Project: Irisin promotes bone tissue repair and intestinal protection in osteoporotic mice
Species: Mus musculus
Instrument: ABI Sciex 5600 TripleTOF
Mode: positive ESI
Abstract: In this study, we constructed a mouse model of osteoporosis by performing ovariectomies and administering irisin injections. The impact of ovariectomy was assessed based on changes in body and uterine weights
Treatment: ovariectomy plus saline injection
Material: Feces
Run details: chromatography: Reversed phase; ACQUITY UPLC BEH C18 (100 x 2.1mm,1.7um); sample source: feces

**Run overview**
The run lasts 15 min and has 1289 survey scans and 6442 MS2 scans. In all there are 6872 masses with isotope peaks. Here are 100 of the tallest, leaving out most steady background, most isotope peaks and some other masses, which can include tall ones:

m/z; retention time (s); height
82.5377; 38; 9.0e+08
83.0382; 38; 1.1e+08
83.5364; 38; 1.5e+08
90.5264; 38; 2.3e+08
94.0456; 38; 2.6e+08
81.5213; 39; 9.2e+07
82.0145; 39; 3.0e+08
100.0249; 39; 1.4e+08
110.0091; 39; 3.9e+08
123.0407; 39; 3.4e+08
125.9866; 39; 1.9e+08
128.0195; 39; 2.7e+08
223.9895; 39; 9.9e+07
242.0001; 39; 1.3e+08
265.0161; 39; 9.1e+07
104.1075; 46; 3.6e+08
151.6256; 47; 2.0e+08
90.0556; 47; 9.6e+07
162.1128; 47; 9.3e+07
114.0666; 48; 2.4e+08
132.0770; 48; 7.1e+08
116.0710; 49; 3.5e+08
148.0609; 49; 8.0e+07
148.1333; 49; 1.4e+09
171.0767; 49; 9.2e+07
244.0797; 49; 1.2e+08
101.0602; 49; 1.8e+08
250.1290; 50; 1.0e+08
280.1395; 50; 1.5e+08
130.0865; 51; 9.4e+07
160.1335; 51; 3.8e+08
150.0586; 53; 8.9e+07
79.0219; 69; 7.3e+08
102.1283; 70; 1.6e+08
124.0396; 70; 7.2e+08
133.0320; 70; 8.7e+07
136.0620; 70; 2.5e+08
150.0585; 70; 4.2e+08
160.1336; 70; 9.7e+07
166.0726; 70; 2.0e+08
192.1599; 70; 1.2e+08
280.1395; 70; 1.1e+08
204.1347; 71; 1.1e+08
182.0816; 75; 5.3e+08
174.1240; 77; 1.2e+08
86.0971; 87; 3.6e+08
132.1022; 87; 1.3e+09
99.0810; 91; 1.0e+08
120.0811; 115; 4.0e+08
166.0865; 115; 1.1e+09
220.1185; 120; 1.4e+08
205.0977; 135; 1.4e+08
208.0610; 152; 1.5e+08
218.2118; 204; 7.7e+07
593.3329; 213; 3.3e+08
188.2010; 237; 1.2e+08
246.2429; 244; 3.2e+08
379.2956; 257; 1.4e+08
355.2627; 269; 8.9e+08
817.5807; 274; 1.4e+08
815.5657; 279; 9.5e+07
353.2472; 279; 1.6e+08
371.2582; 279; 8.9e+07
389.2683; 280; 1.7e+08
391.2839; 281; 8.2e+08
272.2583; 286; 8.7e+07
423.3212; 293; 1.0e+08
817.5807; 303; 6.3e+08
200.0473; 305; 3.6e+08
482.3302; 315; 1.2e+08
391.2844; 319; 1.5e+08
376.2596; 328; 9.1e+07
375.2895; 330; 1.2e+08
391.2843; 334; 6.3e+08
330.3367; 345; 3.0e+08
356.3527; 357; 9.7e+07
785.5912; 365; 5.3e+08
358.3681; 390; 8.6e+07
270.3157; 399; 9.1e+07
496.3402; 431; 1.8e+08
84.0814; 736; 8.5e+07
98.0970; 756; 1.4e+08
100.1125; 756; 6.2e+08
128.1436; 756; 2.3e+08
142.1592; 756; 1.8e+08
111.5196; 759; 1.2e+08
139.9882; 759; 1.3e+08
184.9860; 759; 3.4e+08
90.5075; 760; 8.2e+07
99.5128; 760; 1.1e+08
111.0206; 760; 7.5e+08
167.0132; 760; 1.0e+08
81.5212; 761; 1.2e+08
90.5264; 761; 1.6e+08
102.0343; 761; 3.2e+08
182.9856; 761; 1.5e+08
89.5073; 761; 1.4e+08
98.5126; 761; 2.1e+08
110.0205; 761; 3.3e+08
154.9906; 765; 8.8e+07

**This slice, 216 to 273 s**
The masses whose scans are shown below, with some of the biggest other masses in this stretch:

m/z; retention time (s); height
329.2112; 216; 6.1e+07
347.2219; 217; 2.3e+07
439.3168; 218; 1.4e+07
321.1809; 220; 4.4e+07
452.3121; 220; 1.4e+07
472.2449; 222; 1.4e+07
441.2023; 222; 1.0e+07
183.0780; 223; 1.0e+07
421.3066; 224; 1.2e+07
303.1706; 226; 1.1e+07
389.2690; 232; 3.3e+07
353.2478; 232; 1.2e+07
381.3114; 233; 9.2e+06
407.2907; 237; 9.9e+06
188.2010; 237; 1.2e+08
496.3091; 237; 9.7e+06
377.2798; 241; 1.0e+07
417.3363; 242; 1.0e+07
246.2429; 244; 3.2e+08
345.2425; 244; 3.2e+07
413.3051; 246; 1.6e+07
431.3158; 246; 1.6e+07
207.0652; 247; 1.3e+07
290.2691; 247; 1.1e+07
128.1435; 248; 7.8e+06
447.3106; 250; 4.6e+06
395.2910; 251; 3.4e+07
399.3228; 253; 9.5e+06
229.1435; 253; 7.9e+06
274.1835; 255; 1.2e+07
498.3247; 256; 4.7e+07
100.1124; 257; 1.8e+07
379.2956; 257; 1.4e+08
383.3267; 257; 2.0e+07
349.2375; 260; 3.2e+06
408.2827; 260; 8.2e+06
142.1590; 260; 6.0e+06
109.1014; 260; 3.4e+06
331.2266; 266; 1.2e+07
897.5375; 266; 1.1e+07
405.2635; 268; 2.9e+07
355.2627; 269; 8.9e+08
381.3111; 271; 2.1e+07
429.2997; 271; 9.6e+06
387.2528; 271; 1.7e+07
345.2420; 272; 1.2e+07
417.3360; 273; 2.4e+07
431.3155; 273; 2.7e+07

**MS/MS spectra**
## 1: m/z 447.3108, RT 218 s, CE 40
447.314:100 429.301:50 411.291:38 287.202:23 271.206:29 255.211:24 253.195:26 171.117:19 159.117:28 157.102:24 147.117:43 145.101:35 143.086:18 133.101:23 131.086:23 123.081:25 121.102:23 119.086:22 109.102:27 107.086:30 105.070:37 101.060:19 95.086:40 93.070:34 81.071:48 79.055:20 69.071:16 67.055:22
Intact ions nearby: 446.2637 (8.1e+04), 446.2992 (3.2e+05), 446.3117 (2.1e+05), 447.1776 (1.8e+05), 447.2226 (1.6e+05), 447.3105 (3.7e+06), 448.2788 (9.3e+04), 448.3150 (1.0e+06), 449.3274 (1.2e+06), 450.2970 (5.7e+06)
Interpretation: Mass differences fit H2O to 429.301, 2 H2O to 411.291. By mass alone: 171.117 C13H15+, 159.117 C12H15+, 157.102 C12H13+, 147.117 C11H15+, 145.101 C11H13+, 143.086 C11H11+, 133.101 C10H13+, 131.086 C10H11+, 121.102 C9H13+, 119.086 C9H11+, 109.102 C8H13+, 107.086 C8H11+, 105.070 C8H9+, 101.060 C5H9O2+, 95.086 C7H11+, 93.070 C7H9+, 81.071 C6H9+, 79.055 C6H7+, 69.071 C5H9+, 67.055 C5H7+.

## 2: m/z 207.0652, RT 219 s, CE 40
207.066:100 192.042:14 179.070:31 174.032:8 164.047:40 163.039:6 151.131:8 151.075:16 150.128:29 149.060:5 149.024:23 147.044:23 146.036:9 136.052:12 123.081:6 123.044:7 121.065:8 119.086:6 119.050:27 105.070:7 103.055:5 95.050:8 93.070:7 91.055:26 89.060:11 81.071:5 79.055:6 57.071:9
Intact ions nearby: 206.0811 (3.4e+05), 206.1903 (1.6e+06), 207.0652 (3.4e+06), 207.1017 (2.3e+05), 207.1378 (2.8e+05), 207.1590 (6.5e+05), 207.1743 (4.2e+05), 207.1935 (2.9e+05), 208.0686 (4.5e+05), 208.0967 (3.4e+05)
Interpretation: The ion is C11H11O4+.
Peak assignments:
79.055: C6H7+
91.055: C7H7+
93.070: C7H9+
95.050: C6H7O+
103.055: C8H7+
105.070: C8H9+
119.050: C8H7O+
119.086: C9H11+
121.065: C8H9O+
123.044: C7H7O2+
123.081: C8H11O+
136.052: C8H8O2+•
146.036: C9H6O2+•
147.044: C9H7O2+
149.024: C8H5O3+
149.060: C9H9O2+
151.075: C9H11O2+
163.039: C9H7O3+
164.047: C9H8O3+•
174.032: C10H6O3+•
179.070: C10H11O3+
192.042: C10H8O4+•
207.066: precursor

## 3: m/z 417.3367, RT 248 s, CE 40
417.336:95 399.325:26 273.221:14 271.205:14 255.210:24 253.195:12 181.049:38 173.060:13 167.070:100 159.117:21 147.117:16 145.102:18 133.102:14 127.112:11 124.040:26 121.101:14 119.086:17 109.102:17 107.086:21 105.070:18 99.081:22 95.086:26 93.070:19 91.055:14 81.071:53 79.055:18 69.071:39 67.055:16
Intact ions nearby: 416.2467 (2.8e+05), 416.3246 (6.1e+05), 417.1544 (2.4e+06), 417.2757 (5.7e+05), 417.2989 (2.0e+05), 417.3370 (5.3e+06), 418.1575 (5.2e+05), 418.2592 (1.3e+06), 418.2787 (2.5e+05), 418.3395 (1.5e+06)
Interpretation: The ion is C27H45O3+. Class: Steroids and steroid derivatives.
Peak assignments:
67.055: C5H7+
69.071: C5H9+
79.055: C6H7+
81.071: C6H9+
91.055: C7H7+
93.070: C7H9+
95.086: C7H11+
99.081: C6H11O+
105.070: C8H9+
107.086: C8H11+
109.102: C8H13+
119.086: C9H11+
121.101: C9H13+
127.112: C8H15O+
133.102: C10H13+
145.102: C11H13+
147.117: C11H15+
159.117: C12H15+
167.070: C9H11O3+
173.060: C11H9O2+
273.221: C19H29O+
417.336: precursor

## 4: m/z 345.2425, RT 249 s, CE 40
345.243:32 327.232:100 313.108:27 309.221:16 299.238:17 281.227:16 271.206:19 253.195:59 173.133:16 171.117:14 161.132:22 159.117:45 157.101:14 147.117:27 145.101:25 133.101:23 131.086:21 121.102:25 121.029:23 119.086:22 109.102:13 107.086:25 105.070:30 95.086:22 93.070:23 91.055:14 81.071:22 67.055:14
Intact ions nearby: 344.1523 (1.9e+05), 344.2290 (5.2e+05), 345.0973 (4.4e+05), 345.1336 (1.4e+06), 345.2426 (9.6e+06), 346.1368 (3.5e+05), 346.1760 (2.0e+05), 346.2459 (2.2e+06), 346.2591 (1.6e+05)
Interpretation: Level 3: related to the [M+H-H2O]+ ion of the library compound, CC1(C(=O)O)CCCC2(C)C1CCC13CC(CCC21)C1(CO)OC31, with +C2H4 (+28.0313 Da). That gives C22H33O3+. The link is tentative.
Peak assignments:
81.071: C6H9+
91.055: C7H7+
93.070: C7H9+
95.086: C7H11+
105.070: C8H9+
107.086: C8H11+
109.102: C8H13+
119.086: C9H11+
121.102: C9H13+
131.086: C10H11+
133.101: C10H13+
145.101: C11H13+
147.117: C11H15+
157.101: C12H13+
159.117: C12H15+
161.132: C12H17+
171.117: C13H15+
173.133: C13H17+
253.195: C19H25+
271.206: C19H27O+
281.227: C21H29+
299.238: C21H31O+
327.232: C22H31O2+
345.243: precursor

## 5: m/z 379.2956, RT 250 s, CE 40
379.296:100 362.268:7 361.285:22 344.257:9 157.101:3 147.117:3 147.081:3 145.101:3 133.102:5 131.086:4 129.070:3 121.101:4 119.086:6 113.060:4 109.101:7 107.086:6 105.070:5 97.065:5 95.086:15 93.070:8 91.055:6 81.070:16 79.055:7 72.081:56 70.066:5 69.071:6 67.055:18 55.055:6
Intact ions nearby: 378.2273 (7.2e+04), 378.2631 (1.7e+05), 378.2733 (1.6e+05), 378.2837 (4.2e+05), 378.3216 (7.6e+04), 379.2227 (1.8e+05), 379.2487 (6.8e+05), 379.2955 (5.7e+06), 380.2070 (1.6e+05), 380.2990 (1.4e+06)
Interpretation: The ion is C22H39N2O3+.
Peak assignments:
55.055: C4H7+
67.055: C5H7+
69.071: C5H9+
70.066: C4H8N+
72.081: C4H10N+
79.055: C6H7+
81.070: C6H9+
91.055: C7H7+
93.070: C7H9+
95.086: C7H11+
97.065: C6H9O+
105.070: C8H9+
107.086: C8H11+
109.101: C8H13+
113.060: C6H9O2+
119.086: C9H11+
121.101: C9H13+
129.070: C10H9+
131.086: C10H11+
133.102: C10H13+
145.101: C11H13+
147.081: C10H11O+
147.117: C11H15+
157.101: C12H13+
361.285: C22H37N2O2+
379.296: precursor

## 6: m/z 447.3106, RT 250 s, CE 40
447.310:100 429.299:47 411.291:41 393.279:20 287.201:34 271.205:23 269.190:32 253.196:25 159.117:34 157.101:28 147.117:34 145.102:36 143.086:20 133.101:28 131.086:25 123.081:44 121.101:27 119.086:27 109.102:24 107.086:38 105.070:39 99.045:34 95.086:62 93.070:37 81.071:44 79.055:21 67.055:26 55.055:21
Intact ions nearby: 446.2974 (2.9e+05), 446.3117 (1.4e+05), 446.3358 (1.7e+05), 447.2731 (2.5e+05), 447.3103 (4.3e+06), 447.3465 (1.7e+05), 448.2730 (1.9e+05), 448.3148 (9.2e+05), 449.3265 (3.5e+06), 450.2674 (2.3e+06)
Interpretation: The ion is C27H43O5+. Class: Steroids and steroid derivatives.
Peak assignments:
55.055: C4H7+
67.055: C5H7+
79.055: C6H7+
81.071: C6H9+
93.070: C7H9+
95.086: C7H11+
99.045: C5H7O2+
105.070: C8H9+
107.086: C8H11+
109.102: C8H13+
119.086: C9H11+
121.101: C9H13+
123.081: C8H11O+
131.086: C10H11+
133.101: C10H13+
143.086: C11H11+
145.102: C11H13+
147.117: C11H15+
157.101: C12H13+
159.117: C12H15+
253.196: C19H25+
269.190: C19H25O+
287.201: C19H27O2+
393.279: C27H37O2+
411.291: C27H39O3+
447.310: precursor

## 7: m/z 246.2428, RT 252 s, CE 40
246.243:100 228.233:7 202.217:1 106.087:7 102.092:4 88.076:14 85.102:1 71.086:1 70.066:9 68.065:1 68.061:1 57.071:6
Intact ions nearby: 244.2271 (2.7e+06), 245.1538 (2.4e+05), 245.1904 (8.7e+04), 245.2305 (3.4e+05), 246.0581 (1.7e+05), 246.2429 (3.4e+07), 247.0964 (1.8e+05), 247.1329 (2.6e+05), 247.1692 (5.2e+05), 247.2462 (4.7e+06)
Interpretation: The ion is C14H32NO2+.
Peak assignments:
57.071: C4H9+
71.086: C5H11+
85.102: C6H13+
202.217: C12H28NO+
228.233: C14H30NO+
246.243: precursor

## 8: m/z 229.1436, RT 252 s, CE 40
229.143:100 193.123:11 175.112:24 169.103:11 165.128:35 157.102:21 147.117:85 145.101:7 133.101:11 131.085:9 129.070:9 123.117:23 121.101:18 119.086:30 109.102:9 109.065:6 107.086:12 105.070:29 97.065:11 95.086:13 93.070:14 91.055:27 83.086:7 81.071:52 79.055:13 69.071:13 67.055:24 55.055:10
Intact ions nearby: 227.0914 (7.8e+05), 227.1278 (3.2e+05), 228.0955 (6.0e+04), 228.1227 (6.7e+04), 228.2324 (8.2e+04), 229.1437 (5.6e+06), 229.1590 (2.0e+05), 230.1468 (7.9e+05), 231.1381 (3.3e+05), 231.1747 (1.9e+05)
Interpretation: Lipid FA 12:2;O2 (C12H20O4, [M+H]+), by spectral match. Belongs to fatty acid.
Peak assignments:
55.055: C4H7+
67.055: C5H7+
69.071: C5H9+
79.055: C6H7+
81.071: C6H9+
83.086: C6H11+
91.055: C7H7+
93.070: C7H9+
95.086: C7H11+
97.065: C6H9O+
105.070: C8H9+
107.086: C8H11+
109.065: C7H9O+
109.102: C8H13+
119.086: C9H11+
121.101: C9H13+
123.117: C9H15+
129.070: C10H9+
131.085: C10H11+
133.101: C10H13+
147.117: C11H15+
157.102: C12H13+
165.128: C11H17O+
175.112: C12H15O+
193.123: C12H17O2+
229.143: precursor

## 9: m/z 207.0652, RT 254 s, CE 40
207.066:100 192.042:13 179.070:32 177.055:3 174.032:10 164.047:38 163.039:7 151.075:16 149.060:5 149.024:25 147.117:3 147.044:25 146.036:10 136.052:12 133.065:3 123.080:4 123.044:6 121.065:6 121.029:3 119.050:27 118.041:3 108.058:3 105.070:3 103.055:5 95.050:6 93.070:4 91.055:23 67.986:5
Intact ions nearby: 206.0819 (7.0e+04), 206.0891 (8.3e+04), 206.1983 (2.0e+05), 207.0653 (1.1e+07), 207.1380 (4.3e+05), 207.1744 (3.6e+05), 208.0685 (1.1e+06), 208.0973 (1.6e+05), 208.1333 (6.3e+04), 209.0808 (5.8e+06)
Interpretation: Ion C11H11O4+, likely [M+H]+ of C11H10O4; structure open.
Peak assignments:
91.055: C7H7+
93.070: C7H9+
95.050: C6H7O+
103.055: C8H7+
105.070: C8H9+
119.050: C8H7O+
121.029: C7H5O2+
121.065: C8H9O+
123.044: C7H7O2+
123.080: C8H11O+
133.065: C9H9O+
136.052: C8H8O2+•
146.036: C9H6O2+•
147.044: C9H7O2+
149.024: C8H5O3+
149.060: C9H9O2+
151.075: C9H11O2+
163.039: C9H7O3+
164.047: C9H8O3+•
174.032: C10H6O3+•
177.055: C10H9O3+
179.070: C10H11O3+
192.042: C10H8O4+•
207.066: precursor

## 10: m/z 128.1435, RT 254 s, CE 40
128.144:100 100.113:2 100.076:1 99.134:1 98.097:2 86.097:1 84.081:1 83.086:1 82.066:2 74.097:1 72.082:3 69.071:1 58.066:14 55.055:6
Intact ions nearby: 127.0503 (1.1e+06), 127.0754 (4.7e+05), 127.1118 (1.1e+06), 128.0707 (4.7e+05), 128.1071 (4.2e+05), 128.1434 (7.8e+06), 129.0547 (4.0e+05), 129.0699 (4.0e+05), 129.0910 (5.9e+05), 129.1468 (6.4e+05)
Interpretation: Ion C8H18N+, likely [M+H]+ of C8H17N; structure open.
Possible structures for C8H17N [M+H]+ (probability):
0.14 N-ethylhex-2-en-1-amine, CCCC=CCNCC
0.05 N-Ethyl-hexahydro-1H-azepine, CCN1CCCCCC1
0.03 N-Ethylcyclohexylamine, CCNC1CCCCC1
0.78 other
Peak assignments:
55.055: C4H7+
58.066: C3H8N+
69.071: C5H9+
72.082: C4H10N+
74.097: C4H12N+
83.086: C6H11+
84.081: C5H10N+
86.097: C5H12N+
98.097: C6H12N+
100.113: C6H14N+
128.144: precursor

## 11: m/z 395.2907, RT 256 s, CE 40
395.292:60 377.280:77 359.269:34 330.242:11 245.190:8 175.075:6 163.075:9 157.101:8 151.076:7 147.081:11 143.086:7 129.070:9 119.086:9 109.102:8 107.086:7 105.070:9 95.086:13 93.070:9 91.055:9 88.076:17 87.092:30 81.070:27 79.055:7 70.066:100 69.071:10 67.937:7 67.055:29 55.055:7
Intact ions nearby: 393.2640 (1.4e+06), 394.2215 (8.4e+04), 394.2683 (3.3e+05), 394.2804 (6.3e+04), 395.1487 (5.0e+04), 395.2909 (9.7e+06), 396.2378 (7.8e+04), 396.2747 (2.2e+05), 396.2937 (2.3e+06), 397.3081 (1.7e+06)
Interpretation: The ion is C22H39N2O4+.
Peak assignments:
55.055: C4H7+
67.055: C5H7+
69.071: C5H9+
70.066: C4H8N+
79.055: C6H7+
81.070: C6H9+
87.092: C4H11N2+
88.076: C4H10NO+
91.055: C7H7+
93.070: C7H9+
95.086: C7H11+
105.070: C8H9+
107.086: C8H11+
109.102: C8H13+
119.086: C9H11+
129.070: C10H9+
143.086: C11H11+
147.081: C10H11O+
151.076: C9H11O2+
157.101: C12H13+
163.075: C10H11O2+
175.075: C11H11O2+
245.190: C17H25O+
377.280: C22H37N2O3+
395.292: precursor

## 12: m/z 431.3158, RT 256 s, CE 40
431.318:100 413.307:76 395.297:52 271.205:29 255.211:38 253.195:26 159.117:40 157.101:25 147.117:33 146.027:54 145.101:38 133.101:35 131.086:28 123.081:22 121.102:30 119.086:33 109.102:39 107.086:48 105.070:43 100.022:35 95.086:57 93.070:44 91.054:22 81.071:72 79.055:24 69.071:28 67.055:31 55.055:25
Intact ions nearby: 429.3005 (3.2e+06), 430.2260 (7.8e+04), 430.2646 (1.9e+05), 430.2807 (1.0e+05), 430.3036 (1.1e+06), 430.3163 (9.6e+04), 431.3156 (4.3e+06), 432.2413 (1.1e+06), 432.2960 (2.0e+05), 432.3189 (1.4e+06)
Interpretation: The ion is C27H43O4+.
Peak assignments:
55.055: C4H7+
67.055: C5H7+
69.071: C5H9+
79.055: C6H7+
81.071: C6H9+
91.054: C7H7+
93.070: C7H9+
95.086: C7H11+
105.070: C8H9+
107.086: C8H11+
109.102: C8H13+
119.086: C9H11+
121.102: C9H13+
123.081: C8H11O+
131.086: C10H11+
133.101: C10H13+
145.101: C11H13+
147.117: C11H15+
157.101: C12H13+
159.117: C12H15+
253.195: C19H25+
255.211: C19H27+
271.205: C19H27O+
395.297: C27H39O2+
413.307: C27H41O3+
431.318: precursor

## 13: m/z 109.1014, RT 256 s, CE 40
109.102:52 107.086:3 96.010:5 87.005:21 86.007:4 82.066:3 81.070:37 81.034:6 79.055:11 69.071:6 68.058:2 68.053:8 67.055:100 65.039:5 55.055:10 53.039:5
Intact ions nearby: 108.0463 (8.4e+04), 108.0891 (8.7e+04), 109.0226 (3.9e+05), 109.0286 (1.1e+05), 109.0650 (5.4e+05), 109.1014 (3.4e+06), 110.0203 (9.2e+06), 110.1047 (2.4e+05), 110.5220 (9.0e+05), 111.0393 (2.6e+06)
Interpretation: The ion is C8H13+.
Peak assignments:
53.039: C4H5+
55.055: C4H7+
65.039: C5H5+
67.055: C5H7+
69.071: C5H9+
79.055: C6H7+
81.070: C6H9+
109.102: precursor

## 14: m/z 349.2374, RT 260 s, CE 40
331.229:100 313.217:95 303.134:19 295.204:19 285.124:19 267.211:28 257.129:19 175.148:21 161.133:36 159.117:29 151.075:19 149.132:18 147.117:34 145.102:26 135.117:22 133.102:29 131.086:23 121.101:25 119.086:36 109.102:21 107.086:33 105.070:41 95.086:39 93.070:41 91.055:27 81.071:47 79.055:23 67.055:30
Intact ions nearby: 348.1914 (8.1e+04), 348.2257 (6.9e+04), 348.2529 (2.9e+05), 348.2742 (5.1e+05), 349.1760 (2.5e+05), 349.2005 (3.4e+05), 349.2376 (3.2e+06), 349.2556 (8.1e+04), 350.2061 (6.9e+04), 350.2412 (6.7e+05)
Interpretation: Level 3: related to the [M+H-H2O]+ ion of cholic acid, CC(CCC(=O)O)C1CCC2C3C(O)CC4CC(O)CCC4(C)C3CC(O)C12C, with -C3H6 (-42.0470 Da). Ion formula C21H33O4+. The formula is firmer than the structure.
Peak assignments:
67.055: C5H7+
79.055: C6H7+
81.071: C6H9+
91.055: C7H7+
93.070: C7H9+
95.086: C7H11+
105.070: C8H9+
107.086: C8H11+
109.102: C8H13+
119.086: C9H11+
121.101: C9H13+
131.086: C10H11+
133.102: C10H13+
135.117: C10H15+
145.102: C11H13+
147.117: C11H15+
149.132: C11H17+
151.075: C9H11O2+
159.117: C12H15+
161.133: C12H17+
175.148: C13H19+
267.211: C20H27+
313.217: C21H29O2+
331.229: C21H31O3+

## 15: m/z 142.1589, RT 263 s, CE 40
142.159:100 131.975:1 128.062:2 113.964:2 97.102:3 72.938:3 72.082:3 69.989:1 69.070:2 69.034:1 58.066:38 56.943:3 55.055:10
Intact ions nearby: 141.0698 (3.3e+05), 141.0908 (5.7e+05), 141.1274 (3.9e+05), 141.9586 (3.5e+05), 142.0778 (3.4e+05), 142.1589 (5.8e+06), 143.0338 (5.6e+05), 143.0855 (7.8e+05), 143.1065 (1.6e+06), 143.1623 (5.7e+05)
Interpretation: The ion is C9H20N+.
Peak assignments:
55.055: C4H7+
58.066: C3H8N+
69.070: C5H9+
72.082: C4H10N+
97.102: C7H13+
142.159: precursor

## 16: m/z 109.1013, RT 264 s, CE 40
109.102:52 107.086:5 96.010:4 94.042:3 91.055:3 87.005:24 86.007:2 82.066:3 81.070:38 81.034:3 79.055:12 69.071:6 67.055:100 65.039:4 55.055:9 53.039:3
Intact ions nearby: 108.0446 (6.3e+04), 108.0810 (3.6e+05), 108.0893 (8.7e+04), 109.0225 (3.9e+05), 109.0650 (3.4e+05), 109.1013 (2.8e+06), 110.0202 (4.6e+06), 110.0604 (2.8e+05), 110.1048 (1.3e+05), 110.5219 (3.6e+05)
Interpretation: The ion is C8H13+.
Peak assignments:
55.055: C4H7+
65.039: C5H5+
67.055: C5H7+
69.071: C5H9+
79.055: C6H7+
81.070: C6H9+
109.102: precursor

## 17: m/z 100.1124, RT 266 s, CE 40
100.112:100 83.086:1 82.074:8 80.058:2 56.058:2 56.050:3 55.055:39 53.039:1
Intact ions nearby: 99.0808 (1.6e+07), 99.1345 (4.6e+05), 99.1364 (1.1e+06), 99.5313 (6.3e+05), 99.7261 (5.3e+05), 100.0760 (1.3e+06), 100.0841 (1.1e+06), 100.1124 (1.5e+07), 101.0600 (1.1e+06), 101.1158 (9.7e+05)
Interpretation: The ion is C6H14N+.
Peak assignments:
55.055: C4H7+
56.050: C3H6N+
100.112: precursor

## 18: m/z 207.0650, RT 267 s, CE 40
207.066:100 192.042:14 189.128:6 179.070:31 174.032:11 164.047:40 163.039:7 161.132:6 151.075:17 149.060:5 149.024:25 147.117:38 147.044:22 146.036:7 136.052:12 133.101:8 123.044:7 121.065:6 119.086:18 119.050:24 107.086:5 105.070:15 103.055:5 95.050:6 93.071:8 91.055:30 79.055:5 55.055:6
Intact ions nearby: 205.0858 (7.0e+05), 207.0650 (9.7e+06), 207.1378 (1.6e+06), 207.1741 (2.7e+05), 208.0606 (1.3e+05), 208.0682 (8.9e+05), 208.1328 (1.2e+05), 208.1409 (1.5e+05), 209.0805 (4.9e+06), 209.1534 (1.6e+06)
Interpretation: Ion C11H11O4+, likely [M+H]+ of C11H10O4; structure open.
Peak assignments:
55.055: C4H7+
79.055: C6H7+
91.055: C7H7+
93.071: C7H9+
95.050: C6H7O+
103.055: C8H7+
105.070: C8H9+
107.086: C8H11+
119.050: C8H7O+
119.086: C9H11+
121.065: C8H9O+
123.044: C7H7O2+
136.052: C8H8O2+•
146.036: C9H6O2+•
147.044: C9H7O2+
149.024: C8H5O3+
149.060: C9H9O2+
151.075: C9H11O2+
163.039: C9H7O3+
164.047: C9H8O3+•
174.032: C10H6O3+•
179.070: C10H11O3+
192.042: C10H8O4+•
207.066: precursor

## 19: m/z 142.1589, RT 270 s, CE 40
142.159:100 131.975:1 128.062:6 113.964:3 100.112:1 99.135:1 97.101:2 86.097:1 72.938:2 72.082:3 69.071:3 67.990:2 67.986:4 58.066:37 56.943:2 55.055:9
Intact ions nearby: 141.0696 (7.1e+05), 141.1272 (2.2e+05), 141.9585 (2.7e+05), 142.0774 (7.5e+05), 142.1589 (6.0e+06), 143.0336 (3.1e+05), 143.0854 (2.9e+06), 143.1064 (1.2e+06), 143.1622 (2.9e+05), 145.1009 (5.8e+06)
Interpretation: The ion is C9H20N+.
Peak assignments:
55.055: C4H7+
58.066: C3H8N+
69.071: C5H9+
72.082: C4H10N+
97.101: C7H13+
142.159: precursor

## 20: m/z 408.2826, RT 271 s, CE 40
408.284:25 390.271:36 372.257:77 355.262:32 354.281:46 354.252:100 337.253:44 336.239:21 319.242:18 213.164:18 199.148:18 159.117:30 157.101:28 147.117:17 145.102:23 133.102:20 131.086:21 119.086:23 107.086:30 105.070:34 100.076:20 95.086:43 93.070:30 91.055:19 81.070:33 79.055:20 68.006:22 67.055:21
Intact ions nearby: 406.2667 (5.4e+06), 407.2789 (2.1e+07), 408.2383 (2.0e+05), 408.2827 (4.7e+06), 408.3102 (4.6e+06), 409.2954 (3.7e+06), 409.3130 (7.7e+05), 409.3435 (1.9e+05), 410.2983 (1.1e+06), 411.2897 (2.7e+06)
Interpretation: Ion C24H39O5+, likely [M+H]+ of C24H38O5; structure open. Class: Steroids and steroid derivatives. What was isolated is the M+1 isotope of that ion. The spectrum may be mixed.

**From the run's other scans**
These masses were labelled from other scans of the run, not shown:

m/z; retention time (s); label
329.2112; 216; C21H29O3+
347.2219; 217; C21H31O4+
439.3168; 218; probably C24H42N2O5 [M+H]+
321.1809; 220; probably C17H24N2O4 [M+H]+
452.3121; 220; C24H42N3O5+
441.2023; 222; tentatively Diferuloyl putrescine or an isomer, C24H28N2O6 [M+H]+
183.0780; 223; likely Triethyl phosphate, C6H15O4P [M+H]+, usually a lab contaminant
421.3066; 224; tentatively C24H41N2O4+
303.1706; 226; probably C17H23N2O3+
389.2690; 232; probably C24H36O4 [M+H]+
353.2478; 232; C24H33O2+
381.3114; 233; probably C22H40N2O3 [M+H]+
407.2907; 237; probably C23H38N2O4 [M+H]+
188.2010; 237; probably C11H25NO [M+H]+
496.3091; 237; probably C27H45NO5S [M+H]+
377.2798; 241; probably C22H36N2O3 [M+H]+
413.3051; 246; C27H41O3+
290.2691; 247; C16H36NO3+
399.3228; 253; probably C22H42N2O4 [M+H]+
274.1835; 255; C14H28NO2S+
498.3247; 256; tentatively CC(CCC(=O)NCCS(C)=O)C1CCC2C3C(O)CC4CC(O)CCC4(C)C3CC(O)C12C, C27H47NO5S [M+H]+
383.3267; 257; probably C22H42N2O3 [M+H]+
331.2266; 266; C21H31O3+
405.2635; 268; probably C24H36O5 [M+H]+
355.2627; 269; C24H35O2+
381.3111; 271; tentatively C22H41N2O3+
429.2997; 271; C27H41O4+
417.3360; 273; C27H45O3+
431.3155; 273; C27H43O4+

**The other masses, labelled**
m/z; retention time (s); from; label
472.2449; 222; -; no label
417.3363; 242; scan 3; C27H45O3+
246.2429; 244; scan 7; C14H32NO2+
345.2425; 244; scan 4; C22H33O3+
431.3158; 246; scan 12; C27H43O4+
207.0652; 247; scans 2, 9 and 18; probably C11H10O4 [M+H]+
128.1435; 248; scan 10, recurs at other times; probably C8H17N [M+H]+ (perhaps background, or a peak's tail)
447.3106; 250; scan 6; C27H43O5+
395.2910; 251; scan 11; C22H39N2O4+
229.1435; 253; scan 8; putatively FA 12:2;O2, C12H20O4 [M+H]+
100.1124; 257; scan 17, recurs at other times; C6H14N+ (perhaps background, or a peak's tail)
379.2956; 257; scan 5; C22H39N2O3+
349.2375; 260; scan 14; C21H33O4+
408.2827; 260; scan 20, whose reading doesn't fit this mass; no label
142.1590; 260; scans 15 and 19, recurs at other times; C9H20N+ (perhaps background, or a peak's tail)
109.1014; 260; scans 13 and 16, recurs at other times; C8H13+ (perhaps background, or a peak's tail)
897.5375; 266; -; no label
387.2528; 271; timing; probably [M+H-H2O]+ of the molecule that gives 405.2635 (C24H36O5)
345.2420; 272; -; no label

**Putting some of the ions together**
- At 268 s, 2 masses probably come from one molecule, C24H36O5: 405.2635 [M+H]+ and 387.2528 [M+H-H2O]+.